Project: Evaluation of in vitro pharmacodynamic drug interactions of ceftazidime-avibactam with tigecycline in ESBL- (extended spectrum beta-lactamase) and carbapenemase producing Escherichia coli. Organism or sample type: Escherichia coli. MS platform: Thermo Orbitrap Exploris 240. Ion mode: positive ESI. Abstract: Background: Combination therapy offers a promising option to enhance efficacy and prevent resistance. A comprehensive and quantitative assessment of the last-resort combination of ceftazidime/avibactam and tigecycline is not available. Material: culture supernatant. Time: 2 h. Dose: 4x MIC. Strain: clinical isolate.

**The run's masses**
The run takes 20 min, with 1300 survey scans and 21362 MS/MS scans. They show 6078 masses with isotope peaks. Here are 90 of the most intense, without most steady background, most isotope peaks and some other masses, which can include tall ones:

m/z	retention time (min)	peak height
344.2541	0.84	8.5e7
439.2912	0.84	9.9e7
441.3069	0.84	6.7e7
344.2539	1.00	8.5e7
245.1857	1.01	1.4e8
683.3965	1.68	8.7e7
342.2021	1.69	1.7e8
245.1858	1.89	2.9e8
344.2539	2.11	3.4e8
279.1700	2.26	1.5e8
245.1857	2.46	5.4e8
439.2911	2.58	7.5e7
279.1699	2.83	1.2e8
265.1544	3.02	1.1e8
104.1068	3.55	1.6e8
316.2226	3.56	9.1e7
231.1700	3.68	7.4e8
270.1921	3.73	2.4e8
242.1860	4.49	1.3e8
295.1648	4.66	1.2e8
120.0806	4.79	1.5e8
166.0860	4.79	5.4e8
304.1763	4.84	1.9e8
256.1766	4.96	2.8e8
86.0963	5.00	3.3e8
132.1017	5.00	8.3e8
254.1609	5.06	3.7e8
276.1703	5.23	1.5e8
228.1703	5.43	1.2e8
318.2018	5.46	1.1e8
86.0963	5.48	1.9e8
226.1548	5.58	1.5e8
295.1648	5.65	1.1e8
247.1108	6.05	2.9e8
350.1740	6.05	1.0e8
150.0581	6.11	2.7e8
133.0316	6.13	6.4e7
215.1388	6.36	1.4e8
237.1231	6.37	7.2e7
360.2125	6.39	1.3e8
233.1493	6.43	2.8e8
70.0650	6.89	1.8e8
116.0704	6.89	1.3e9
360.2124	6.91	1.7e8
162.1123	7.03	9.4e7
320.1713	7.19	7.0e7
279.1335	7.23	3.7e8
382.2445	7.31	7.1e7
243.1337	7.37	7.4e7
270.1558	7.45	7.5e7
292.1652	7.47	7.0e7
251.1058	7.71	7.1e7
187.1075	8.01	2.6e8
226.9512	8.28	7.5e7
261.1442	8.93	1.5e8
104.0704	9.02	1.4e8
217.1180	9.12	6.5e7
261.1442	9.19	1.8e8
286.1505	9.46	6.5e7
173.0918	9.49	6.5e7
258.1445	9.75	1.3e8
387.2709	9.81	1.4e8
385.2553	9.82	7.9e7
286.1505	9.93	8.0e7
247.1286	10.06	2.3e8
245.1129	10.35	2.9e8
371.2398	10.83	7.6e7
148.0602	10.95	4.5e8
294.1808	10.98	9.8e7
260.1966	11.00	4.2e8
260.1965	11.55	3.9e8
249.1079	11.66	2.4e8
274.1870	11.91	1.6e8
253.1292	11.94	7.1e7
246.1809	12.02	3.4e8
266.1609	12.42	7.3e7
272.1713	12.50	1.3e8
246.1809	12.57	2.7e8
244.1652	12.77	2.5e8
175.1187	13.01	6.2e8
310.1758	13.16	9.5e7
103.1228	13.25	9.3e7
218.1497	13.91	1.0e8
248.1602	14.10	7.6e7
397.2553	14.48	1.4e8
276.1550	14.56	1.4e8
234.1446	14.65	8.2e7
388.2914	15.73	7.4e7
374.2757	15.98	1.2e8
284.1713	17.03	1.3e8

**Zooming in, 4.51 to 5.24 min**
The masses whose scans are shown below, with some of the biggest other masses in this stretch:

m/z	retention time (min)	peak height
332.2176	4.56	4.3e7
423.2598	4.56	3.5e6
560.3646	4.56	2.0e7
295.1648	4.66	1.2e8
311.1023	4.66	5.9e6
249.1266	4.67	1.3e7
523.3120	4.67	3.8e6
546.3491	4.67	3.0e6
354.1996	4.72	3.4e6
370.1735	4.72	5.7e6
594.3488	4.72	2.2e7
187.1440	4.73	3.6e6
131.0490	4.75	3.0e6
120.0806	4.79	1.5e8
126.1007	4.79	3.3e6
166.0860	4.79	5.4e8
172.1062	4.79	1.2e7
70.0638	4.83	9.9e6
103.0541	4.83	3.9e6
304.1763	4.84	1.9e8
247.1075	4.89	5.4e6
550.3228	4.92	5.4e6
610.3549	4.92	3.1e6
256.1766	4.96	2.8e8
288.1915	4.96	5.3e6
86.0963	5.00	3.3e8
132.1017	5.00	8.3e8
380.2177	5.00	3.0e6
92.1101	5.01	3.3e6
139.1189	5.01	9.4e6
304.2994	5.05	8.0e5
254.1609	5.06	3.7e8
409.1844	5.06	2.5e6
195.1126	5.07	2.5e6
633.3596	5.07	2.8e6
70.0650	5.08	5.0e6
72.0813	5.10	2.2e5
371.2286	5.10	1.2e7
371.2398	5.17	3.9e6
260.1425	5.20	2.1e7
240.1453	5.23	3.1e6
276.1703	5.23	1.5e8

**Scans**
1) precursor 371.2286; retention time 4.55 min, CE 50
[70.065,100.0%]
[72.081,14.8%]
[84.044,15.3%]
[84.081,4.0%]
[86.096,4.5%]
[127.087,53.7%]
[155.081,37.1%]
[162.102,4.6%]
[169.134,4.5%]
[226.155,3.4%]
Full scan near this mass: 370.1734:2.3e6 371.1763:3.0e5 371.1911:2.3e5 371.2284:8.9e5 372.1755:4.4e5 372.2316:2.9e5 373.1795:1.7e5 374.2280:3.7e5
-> Likely formula C17H30N4O5 ([M+H]+, ion C17H31N4O5+).
Structure candidates for C17H30N4O5 [M+H]+, most likely first: 22% CC(C)C(NC(=O)C(NC(=O)C1CCCN1C(=O)CN)C(C)C)C(=O)O (in silico) | 78% none of these
Fragment ions: 70.065 C4H8N+ | 72.081 C4H10N+ | 84.044 C4H6NO+ | 86.096 C5H12N+ | 127.087 C6H11N2O+ | 155.081 C7H11N2O2+ | 162.102 C9H12N3+ | 169.134 C9H17N2O+

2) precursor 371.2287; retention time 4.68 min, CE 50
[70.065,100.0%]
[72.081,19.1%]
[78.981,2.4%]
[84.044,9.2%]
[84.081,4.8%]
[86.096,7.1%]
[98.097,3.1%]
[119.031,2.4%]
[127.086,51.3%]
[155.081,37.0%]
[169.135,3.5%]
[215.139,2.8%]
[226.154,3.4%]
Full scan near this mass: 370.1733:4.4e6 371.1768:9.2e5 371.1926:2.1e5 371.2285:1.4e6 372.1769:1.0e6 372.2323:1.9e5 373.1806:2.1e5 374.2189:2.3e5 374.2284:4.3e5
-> Likely formula C17H30N4O5 ([M+H]+, ion C17H31N4O5+). Class: Polypeptides.
Structure candidates for C17H30N4O5 [M+H]+, most likely first: 22% CC(C)C(NC(=O)C(NC(=O)C1CCCN1C(=O)CN)C(C)C)C(=O)O (in silico) | 78% none of these
Fragment ions: 70.065 C4H8N+ | 72.081 C4H10N+ | 84.044 C4H6NO+ | 84.081 C5H10N+ | 86.096 C5H12N+ | 127.086 C6H11N2O+ | 155.081 C7H11N2O2+

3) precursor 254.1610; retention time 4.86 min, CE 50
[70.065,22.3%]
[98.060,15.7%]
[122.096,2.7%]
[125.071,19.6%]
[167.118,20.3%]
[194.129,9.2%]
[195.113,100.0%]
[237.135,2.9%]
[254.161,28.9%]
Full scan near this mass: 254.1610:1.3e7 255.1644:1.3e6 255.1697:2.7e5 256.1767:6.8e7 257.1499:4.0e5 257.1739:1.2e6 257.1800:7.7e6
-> Tentatively Verpacamide A, NC(N)=NCCCC1NC(=O)C2CCCN2C1=O or a related isomer (C11H19N5O2, [M+H]+). Class: Carboxylic acids and derivatives.
Fragment ions: 70.065 C4H8N+ | 98.060 C5H8NO+ | 125.071 C6H9N2O+ | 167.118 C9H15N2O+ loss of C2H5N3O | 194.129 C10H16N3O+ loss of CH4N2O | 195.113 C10H15N2O2+ loss of CH5N3 | 254.161 C11H20N5O2+ (precursor)

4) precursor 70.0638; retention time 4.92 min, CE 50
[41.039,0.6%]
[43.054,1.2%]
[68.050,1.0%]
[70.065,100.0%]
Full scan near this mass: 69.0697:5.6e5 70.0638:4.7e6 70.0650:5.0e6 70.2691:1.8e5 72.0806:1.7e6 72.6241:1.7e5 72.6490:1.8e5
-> Ion formula probably C4H8N+.
Fragment ions: 41.039 C3H5+ loss of CH3N | 43.054 C3H7+ loss of HCN | 70.065 C4H8N+ (precursor)

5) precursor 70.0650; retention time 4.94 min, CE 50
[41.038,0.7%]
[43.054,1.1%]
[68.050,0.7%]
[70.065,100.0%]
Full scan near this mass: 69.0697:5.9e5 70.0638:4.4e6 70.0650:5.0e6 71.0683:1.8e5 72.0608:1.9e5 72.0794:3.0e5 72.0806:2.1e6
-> The ion is C4H8N+. May be an in-source fragment.
Fragment ions: 41.038 C3H5+ loss of CH3N | 43.054 C3H7+ loss of HCN | 70.065 C4H8N+ (precursor)

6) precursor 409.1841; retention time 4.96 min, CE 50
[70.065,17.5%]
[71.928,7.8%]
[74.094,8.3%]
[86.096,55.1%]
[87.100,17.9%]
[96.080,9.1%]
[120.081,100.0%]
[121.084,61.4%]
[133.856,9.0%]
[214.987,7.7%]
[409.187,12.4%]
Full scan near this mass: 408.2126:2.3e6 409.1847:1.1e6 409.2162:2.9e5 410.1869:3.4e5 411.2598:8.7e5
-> This mass peaks at the same time as that of scan 1, and together they fit one molecule, C17H30N4O5, as [M+H]+ there and [M+K]+ here. That would make the ion C17H30KN4O5+.
Fragment ions: 70.065 C4H8N+ | 86.096 C5H12N+ | 96.080 C6H10N+ | 120.081 C8H10N+ | 409.187 C17H30KN4O5+ (precursor)

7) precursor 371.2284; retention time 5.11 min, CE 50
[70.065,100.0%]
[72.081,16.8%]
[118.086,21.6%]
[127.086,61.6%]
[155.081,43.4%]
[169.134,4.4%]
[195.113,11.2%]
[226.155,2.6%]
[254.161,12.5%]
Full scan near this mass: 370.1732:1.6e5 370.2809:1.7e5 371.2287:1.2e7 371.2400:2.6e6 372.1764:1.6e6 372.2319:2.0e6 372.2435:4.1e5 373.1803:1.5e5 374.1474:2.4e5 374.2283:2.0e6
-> Likely formula C17H30N4O5 ([M+H]+, ion C17H31N4O5+). Class: Polypeptides.
Structure candidates for C17H30N4O5 [M+H]+, most likely first: 22% CC(C)C(NC(=O)C(NC(=O)C1CCCN1C(=O)CN)C(C)C)C(=O)O (in silico) | 78% none of these
Fragment ions: 70.065 C4H8N+ | 72.081 C4H10N+ | 118.086 C5H12NO2+ | 127.086 C6H11N2O+ | 155.081 C7H11N2O2+ | 169.134 C9H17N2O+ | 195.113 C10H15N2O2+

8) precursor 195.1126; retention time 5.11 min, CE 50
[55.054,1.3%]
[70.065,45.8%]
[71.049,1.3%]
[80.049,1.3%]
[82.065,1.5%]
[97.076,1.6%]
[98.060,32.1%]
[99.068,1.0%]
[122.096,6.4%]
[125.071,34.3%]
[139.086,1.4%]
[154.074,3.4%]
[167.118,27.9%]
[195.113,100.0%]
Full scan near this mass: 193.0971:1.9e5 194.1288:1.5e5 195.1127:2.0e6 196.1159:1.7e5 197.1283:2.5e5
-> This mass peaks at the same time as that of scan 3, which has this ion among its fragments, so it may be a piece formed before the scan. From this scan alone: The ion is C10H15N2O2+.
Fragment ions: 70.065 C4H8N+ | 98.060 C5H8NO+ loss of C5H7NO | 122.096 C8H12N+ loss of C2H3NO2 | 125.071 C6H9N2O+ loss of C4H6O | 167.118 C9H15N2O+ loss of CO | 195.113 C10H15N2O2+ (precursor)

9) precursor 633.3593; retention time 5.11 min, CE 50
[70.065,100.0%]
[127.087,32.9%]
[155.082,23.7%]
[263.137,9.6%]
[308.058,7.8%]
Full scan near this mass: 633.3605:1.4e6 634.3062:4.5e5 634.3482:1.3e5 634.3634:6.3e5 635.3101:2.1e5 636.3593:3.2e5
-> The ion is C31H49N6O8+.
Fragment ions: 70.065 C4H8N+ | 127.087 C6H11N2O+ | 155.082 C7H11N2O2+

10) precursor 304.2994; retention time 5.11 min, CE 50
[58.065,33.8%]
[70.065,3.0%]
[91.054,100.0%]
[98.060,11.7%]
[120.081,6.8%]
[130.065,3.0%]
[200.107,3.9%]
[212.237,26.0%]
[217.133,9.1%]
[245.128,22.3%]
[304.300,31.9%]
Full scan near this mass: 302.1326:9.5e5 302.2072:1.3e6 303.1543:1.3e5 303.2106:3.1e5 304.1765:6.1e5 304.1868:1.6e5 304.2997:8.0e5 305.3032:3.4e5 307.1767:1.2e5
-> Benzododecinium, CCCCCCCCCCCC[N+](C)(C)Cc1ccccc1 or a close isomer (C21H38N, [M]+). Class: Benzene and substituted derivatives.
Fragment ions: 58.065 C3H8N+ | 91.054 C7H7+ | 120.081 C8H10N+ | 212.237 C14H30N+ loss of C7H8 | 304.300 C21H38N+ (precursor)

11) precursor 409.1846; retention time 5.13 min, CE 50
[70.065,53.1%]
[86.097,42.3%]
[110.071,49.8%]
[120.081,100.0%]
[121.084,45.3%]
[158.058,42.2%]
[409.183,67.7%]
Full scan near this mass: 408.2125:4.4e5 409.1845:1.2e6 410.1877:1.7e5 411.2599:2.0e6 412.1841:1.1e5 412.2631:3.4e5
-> This mass peaks at the same time as that of scan 1, and together they fit one molecule, C17H30N4O5, as [M+H]+ there and [M+K]+ here. So this ion is probably C17H30KN4O5+.
Fragment ions: 70.065 C4H8N+ | 86.097 C5H12N+ | 110.071 C5H8N3+ | 120.081 C8H10N+ | 158.058 C5H13KNO2+ | 409.183 C17H30KN4O5+ (precursor)

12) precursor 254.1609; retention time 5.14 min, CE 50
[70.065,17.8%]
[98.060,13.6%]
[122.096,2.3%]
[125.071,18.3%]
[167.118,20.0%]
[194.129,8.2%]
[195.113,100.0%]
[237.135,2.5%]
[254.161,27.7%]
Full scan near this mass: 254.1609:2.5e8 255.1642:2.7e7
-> The ion is C11H20N5O2+. Class: Carboxylic acids and derivatives.
Fragment ions: 70.065 C4H8N+ | 98.060 C5H8NO+ | 125.071 C6H9N2O+ | 167.118 C9H15N2O+ loss of C2H5N3O | 194.129 C10H16N3O+ loss of CH4N2O | 195.113 C10H15N2O2+ loss of CH5N3 | 254.161 C11H20N5O2+ (precursor)

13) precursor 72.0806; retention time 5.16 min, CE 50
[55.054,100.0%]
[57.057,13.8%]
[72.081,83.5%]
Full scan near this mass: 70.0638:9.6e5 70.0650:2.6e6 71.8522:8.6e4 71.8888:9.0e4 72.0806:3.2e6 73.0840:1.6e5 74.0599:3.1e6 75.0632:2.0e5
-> Elutes with scan 7, which has this ion among its fragments, so it may be a piece broken off in the ion source. Going by this scan only: The ion is C4H10N+.
Fragment ions: 55.054 C4H7+ loss of NH3 | 72.081 C4H10N+ (precursor)

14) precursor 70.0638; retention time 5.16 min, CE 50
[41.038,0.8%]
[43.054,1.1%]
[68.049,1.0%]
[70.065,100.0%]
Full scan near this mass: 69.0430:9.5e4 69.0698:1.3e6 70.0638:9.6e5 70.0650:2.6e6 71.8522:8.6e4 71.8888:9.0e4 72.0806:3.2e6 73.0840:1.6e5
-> Ion formula probably C4H8N+.
Fragment ions: 41.038 C3H5+ loss of CH3N | 43.054 C3H7+ loss of HCN | 70.065 C4H8N+ (precursor)

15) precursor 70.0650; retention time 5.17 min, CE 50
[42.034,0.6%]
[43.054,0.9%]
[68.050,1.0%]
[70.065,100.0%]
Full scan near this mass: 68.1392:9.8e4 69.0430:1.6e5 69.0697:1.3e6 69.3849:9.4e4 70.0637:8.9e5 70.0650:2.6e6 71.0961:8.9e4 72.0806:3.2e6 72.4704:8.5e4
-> Likely formula C4H7N ([M+H]+, ion C4H8N+).
Structure candidates for C4H7N [M+H]+, most likely first: 19% 1-Pyrroline, C1=NCCC1 | 81% none of these
Fragment ions: 42.034 C2H4N+ loss of C2H4 | 43.054 C3H7+ loss of HCN | 70.065 C4H8N+ (precursor)

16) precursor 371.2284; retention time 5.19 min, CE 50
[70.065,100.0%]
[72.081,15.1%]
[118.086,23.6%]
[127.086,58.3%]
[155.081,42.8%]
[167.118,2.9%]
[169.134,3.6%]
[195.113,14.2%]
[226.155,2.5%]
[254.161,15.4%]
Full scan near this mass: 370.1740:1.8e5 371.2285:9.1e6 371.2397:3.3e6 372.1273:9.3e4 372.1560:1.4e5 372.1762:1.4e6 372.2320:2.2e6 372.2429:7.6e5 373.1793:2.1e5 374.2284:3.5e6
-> Likely formula C17H30N4O5 ([M+H]+, ion C17H31N4O5+).
Structure candidates for C17H30N4O5 [M+H]+, most likely first: 22% CC(C)C(NC(=O)C(NC(=O)C1CCCN1C(=O)CN)C(C)C)C(=O)O (in silico) | 78% none of these
Fragment ions: 70.065 C4H8N+ | 72.081 C4H10N+ | 118.086 C5H12NO2+ | 127.086 C6H11N2O+ | 155.081 C7H11N2O2+ | 195.113 C10H15N2O2+ | 254.161 C13H22N2O3+•

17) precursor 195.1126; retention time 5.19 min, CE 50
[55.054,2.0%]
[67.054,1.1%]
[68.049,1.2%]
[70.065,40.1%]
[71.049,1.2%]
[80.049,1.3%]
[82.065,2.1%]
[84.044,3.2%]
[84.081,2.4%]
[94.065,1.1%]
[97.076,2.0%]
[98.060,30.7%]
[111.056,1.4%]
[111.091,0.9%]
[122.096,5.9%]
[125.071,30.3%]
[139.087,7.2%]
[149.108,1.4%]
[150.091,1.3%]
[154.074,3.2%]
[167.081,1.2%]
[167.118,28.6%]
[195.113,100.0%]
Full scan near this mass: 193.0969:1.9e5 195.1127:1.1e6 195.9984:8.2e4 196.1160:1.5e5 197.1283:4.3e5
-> This mass peaks at the same time as that of scan 3, whose fragments include this mass, so it may be a piece formed before the scan. Going by this scan only: The ion is C10H15N2O2+.
Fragment ions: 55.054 C4H7+ | 70.065 C4H8N+ | 82.065 C5H8N+ | 84.044 C4H6NO+ | 84.081 C5H10N+ | 97.076 C5H9N2+ loss of C5H6O2 | 98.060 C5H8NO+ loss of C5H7NO | 122.096 C8H12N+ loss of C2H3NO2 | 125.071 C6H9N2O+ loss of C4H6O | 139.087 C7H11N2O+ loss of C3H4O | 167.118 C9H15N2O+ loss of CO | 195.113 C10H15N2O2+ (precursor)

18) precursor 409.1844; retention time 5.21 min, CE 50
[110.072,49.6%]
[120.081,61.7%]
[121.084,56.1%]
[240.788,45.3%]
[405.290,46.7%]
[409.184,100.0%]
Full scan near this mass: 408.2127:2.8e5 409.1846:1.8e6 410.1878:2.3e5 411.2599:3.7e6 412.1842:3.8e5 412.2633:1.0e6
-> This mass peaks at the same time as that of scan 1, and together they fit one molecule, C17H30N4O5, as [M+H]+ there and [M+K]+ here. That would make the ion C17H30KN4O5+.
Fragment ions: 120.081 C8H10N+ | 409.184 C17H30KN4O5+ (precursor)

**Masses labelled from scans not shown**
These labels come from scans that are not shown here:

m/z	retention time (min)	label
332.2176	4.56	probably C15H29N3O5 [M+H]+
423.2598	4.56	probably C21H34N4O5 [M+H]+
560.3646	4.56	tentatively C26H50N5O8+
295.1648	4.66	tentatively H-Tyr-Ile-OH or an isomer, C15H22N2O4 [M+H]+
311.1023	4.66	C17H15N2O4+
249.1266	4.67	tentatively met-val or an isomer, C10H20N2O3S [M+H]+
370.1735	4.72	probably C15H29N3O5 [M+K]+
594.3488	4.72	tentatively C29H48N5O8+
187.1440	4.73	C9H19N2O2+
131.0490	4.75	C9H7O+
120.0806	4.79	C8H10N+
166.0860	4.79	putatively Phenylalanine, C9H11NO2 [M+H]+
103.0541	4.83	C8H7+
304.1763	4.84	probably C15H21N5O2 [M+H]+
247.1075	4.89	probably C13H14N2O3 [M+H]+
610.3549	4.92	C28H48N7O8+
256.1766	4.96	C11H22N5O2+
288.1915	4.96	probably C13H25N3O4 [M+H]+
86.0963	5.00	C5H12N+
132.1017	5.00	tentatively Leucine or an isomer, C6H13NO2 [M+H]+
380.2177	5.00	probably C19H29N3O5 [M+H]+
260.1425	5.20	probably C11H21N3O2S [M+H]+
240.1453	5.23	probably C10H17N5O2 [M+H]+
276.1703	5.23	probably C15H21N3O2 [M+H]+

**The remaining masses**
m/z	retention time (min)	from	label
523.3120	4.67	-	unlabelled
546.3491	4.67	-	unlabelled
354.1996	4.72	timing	probably [M+Na]+ of the molecule that gives 370.1735 (C15H29N3O5)
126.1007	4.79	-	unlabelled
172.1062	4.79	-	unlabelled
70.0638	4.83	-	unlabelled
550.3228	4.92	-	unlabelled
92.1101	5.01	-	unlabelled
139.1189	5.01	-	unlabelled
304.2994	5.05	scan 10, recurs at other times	Benzododecinium or an isomer, C21H38N [M]+, usually a lab contaminant (perhaps background, or a peak's tail)
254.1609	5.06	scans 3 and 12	tentatively Verpacamide A or an isomer, C11H19N5O2 [M+H]+
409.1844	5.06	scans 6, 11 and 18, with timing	probably [M+K]+ of the molecule that gives 371.2286 (C17H30N4O5)
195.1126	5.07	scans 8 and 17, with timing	C10H15N2O2+, probably an in-source fragment of the molecule that gives 254.1609 (tentatively Verpacamide A or an isomer)
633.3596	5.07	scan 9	C31H49N6O8+
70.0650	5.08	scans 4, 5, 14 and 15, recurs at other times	probably C4H7N [M+H]+ (perhaps background, or a peak's tail)
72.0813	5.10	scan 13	C4H10N+
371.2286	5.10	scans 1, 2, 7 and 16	probably C17H30N4O5 [M+H]+
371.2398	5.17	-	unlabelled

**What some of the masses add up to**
- At 4.72 min, 2 masses probably come from one molecule, C15H29N3O5: 370.1735 [M+K]+ and 354.1996 [M+Na]+.
- At 5.06 min, 2 masses probably come from one molecule, tentatively Verpacamide A or an isomer (C11H19N5O2): 254.1609 [M+H]+ and 195.1126 fragment.
- At 5.10 min, 2 masses probably come from one molecule, C17H30N4O5: 371.2286 [M+H]+ and 409.1844 [M+K]+.